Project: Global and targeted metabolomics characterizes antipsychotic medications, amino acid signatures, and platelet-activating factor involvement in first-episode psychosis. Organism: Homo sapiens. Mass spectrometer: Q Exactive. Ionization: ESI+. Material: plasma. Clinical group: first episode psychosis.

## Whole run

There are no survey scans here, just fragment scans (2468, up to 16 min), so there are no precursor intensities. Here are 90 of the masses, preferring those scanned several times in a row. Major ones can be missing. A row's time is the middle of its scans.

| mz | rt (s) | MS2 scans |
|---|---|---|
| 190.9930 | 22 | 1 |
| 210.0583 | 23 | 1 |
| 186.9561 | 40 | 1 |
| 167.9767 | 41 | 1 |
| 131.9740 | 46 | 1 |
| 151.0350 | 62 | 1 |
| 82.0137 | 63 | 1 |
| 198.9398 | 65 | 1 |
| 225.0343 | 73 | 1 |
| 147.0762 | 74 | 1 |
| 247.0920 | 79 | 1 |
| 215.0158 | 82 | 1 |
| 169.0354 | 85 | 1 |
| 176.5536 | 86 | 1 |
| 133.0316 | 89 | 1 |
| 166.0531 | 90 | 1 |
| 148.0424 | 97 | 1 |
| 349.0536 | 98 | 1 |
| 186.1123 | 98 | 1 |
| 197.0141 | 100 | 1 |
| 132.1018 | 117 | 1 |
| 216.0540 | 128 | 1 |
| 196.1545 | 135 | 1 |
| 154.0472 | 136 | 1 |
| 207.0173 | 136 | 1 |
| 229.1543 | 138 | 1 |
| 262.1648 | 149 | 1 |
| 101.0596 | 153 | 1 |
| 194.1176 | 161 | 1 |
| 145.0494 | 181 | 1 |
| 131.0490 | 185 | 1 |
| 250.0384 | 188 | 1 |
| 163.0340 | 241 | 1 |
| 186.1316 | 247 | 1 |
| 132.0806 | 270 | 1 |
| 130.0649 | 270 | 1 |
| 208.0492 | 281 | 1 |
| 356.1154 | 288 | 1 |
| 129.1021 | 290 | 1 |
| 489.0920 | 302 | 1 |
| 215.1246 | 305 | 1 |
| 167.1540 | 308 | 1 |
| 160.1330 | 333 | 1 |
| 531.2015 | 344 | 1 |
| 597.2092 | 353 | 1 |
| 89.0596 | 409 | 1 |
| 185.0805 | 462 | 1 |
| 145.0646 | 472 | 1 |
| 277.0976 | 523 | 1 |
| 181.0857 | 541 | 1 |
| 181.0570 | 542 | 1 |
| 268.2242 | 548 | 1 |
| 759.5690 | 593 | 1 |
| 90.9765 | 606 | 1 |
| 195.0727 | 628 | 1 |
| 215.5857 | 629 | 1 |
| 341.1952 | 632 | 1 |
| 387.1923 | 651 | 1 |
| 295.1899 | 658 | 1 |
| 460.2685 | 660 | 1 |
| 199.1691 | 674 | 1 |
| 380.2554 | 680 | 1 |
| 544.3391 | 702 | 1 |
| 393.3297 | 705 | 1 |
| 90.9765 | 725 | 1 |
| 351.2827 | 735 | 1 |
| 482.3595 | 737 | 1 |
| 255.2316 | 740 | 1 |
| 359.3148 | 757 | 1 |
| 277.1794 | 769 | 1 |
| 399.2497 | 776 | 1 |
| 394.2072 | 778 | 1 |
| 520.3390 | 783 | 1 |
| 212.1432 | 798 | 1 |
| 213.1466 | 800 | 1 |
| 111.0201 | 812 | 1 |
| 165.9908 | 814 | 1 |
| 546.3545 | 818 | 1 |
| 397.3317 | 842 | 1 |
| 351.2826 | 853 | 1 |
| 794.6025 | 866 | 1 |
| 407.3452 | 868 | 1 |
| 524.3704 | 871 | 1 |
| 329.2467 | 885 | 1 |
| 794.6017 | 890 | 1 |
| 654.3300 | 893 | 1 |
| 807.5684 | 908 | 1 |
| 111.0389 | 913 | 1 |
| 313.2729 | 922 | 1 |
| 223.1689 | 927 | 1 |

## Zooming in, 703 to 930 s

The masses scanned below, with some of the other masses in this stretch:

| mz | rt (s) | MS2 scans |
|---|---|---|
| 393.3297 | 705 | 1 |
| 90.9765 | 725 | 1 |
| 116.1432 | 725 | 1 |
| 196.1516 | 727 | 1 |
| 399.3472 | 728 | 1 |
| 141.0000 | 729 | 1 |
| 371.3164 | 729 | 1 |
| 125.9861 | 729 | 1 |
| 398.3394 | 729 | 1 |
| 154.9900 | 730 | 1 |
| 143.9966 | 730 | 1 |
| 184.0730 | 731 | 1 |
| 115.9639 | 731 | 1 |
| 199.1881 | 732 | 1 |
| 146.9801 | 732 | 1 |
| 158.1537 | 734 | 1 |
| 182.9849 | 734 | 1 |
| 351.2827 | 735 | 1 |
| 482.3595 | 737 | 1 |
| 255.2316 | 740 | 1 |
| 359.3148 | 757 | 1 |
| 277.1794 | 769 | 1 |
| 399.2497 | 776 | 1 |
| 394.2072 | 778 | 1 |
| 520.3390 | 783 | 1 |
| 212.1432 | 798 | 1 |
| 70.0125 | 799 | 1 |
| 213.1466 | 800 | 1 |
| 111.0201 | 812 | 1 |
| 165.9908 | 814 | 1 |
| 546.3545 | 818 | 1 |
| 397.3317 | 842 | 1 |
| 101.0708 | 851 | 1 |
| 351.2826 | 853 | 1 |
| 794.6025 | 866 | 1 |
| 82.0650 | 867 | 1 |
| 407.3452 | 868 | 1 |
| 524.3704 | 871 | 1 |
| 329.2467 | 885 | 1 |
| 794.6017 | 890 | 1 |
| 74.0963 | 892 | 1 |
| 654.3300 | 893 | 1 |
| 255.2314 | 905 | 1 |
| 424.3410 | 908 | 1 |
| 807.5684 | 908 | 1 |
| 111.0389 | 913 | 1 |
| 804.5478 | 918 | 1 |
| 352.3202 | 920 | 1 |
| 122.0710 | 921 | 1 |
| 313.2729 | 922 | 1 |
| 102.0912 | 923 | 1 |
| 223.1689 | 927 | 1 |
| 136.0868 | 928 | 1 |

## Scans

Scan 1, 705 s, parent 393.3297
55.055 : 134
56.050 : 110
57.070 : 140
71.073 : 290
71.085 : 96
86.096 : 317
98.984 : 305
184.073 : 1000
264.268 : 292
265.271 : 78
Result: By mass alone: 86.096 C5H12N+, 71.085 C5H11+, 57.070 C4H9+, 56.050 C3H6N+, 55.055 C4H7+.

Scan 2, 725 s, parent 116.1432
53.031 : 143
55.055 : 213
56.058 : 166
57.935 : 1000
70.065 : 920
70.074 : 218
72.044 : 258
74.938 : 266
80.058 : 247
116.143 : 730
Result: No annotation.

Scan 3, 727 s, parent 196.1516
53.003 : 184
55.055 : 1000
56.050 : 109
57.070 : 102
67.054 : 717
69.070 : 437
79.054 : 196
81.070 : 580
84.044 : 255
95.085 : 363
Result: Best ion formula, uncertain: C12H20NO+. What was isolated is the M+2 isotope of that ion.

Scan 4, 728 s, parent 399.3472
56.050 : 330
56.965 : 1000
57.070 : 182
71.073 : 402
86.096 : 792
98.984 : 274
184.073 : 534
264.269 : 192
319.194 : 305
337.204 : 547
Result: By mass alone: 86.096 C5H12N+, 57.070 C4H9+, 56.050 C3H6N+.

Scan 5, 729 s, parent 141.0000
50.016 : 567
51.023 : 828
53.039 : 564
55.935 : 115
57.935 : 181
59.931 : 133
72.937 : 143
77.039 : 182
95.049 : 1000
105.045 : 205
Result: The ion is C6H5O2S+. Likely class: Benzene and substituted derivatives.
Assigned peaks: 77.039 C6H5+ (loss of O2S); 53.039 C4H5+ (loss of C2O2S); 51.023 C4H3+ (loss of C2H2O2S); 50.016 C4H2+•

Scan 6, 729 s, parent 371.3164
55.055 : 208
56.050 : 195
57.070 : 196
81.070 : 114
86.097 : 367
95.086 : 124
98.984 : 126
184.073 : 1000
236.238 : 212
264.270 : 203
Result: By mass alone: 95.086 C7H11+, 86.097 C5H12N+, 81.070 C6H9+, 57.070 C4H9+, 56.050 C3H6N+, 55.055 C4H7+. Formula candidates: C23H39N4+ 0.23.

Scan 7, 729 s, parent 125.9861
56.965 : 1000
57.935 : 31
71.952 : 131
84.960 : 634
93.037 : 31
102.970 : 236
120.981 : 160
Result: Likely inorganic or metal-containing ion.

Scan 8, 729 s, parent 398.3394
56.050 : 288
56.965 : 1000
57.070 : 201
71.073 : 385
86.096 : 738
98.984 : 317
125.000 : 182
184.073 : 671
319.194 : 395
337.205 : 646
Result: By mass alone: 86.096 C5H12N+, 57.070 C4H9+, 56.050 C3H6N+.

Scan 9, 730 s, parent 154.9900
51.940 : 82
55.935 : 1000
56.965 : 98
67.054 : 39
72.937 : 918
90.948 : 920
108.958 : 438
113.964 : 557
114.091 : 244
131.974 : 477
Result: Likely inorganic or metal-containing ion.

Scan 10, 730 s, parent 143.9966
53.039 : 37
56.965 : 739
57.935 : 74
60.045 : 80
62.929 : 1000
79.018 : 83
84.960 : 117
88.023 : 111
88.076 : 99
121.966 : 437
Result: Likely inorganic or metal-containing ion.

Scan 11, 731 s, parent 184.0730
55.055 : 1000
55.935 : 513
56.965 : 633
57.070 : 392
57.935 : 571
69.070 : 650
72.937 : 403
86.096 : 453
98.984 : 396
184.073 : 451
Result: Best ion formula, uncertain: C5H15NO4P+.

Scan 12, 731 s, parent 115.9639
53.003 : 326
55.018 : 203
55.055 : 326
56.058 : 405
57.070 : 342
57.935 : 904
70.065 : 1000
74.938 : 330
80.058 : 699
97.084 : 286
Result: Probably not a sample metabolite as such: nickel adduct ion, NiC2H4NO+.

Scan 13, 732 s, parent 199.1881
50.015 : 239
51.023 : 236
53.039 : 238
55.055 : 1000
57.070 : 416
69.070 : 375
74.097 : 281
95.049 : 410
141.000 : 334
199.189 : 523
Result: Likely formula C12H23NO ([M+H]+, ion C12H24NO+). What was isolated is the M+1 isotope of that ion.

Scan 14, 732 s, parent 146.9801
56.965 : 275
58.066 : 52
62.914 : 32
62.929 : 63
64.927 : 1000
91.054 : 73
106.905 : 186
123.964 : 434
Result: Likely inorganic or metal-containing ion.

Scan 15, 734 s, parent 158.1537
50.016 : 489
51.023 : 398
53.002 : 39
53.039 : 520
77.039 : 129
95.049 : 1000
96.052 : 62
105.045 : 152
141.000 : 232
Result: Not annotated.

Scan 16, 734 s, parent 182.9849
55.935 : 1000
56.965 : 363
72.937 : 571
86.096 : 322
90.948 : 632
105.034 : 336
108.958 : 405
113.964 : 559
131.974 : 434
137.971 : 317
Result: Likely inorganic or metal-containing ion.

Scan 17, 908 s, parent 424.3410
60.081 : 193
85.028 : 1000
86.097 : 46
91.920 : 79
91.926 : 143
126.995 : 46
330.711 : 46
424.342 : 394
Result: Best ion formula, uncertain: C25H46NO4+. Likely class: Fatty Acyls.
Assigned peaks: 424.342 precursor; 86.097 C5H12N+; 85.028 C4H5O2+; 60.081 C3H10N+

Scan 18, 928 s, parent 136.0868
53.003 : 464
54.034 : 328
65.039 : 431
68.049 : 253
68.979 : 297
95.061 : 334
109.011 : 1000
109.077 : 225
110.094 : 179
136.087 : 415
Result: The ion is C7H10N3+.

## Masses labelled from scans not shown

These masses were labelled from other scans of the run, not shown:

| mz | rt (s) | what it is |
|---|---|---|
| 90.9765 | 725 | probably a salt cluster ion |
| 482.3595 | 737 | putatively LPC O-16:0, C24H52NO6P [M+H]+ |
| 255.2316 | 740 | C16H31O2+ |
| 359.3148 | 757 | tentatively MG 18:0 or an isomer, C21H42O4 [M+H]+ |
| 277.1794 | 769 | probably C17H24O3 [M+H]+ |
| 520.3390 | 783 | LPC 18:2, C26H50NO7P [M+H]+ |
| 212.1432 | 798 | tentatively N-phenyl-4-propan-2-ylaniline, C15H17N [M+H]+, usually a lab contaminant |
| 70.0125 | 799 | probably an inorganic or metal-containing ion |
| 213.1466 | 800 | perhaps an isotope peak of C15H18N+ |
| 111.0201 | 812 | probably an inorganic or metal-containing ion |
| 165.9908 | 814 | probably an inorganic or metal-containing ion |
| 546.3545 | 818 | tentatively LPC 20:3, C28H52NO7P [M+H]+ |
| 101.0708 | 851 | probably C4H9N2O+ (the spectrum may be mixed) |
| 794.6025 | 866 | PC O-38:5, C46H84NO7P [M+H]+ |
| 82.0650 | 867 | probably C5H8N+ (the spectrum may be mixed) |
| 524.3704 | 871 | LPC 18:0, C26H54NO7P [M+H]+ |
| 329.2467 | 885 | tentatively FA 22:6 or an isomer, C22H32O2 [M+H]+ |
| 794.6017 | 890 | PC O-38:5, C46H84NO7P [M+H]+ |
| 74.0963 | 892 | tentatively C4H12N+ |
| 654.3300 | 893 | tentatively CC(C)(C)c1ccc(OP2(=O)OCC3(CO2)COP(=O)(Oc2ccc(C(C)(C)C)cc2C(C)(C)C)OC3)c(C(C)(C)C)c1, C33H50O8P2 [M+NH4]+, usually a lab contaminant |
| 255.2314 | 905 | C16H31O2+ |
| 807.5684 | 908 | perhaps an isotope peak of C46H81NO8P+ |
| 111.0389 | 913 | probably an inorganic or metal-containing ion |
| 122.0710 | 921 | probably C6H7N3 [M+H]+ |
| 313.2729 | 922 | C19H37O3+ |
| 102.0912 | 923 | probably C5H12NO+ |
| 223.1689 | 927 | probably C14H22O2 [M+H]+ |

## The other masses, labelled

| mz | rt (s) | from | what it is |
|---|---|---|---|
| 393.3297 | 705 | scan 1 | unassigned |
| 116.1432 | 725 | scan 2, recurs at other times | unassigned (perhaps background, or a peak's tail) |
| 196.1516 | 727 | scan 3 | perhaps an isotope peak of C12H20NO+ |
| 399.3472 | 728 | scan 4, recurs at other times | unassigned (perhaps background, or a peak's tail) |
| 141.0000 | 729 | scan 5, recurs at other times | C6H5O2S+ (perhaps background, or a peak's tail) |
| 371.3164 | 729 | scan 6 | unassigned |
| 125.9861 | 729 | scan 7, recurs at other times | probably an inorganic or metal-containing ion (perhaps background, or a peak's tail) |
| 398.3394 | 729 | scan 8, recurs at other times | unassigned (perhaps background, or a peak's tail) |
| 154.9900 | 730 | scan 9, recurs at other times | probably an inorganic or metal-containing ion (perhaps background, or a peak's tail) |
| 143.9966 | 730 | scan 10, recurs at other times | probably an inorganic or metal-containing ion (perhaps background, or a peak's tail) |
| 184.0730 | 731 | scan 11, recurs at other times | tentatively C5H15NO4P+ (perhaps background, or a peak's tail) |
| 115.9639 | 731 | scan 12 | probably a nickel adduct ion |
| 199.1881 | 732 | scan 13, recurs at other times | perhaps an isotope peak of C12H24NO+ (perhaps background, or a peak's tail) |
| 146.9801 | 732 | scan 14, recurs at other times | probably an inorganic or metal-containing ion (perhaps background, or a peak's tail) |
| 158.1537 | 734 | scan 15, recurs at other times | unassigned (perhaps background, or a peak's tail) |
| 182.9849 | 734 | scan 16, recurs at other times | probably an inorganic or metal-containing ion (perhaps background, or a peak's tail) |
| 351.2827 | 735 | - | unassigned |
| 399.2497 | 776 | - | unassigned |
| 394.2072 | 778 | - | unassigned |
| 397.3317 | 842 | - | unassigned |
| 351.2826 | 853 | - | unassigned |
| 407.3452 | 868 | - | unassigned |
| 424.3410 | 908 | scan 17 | tentatively C25H46NO4+ |
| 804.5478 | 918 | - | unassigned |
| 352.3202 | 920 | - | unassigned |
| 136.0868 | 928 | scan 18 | probably C7H10N3+ |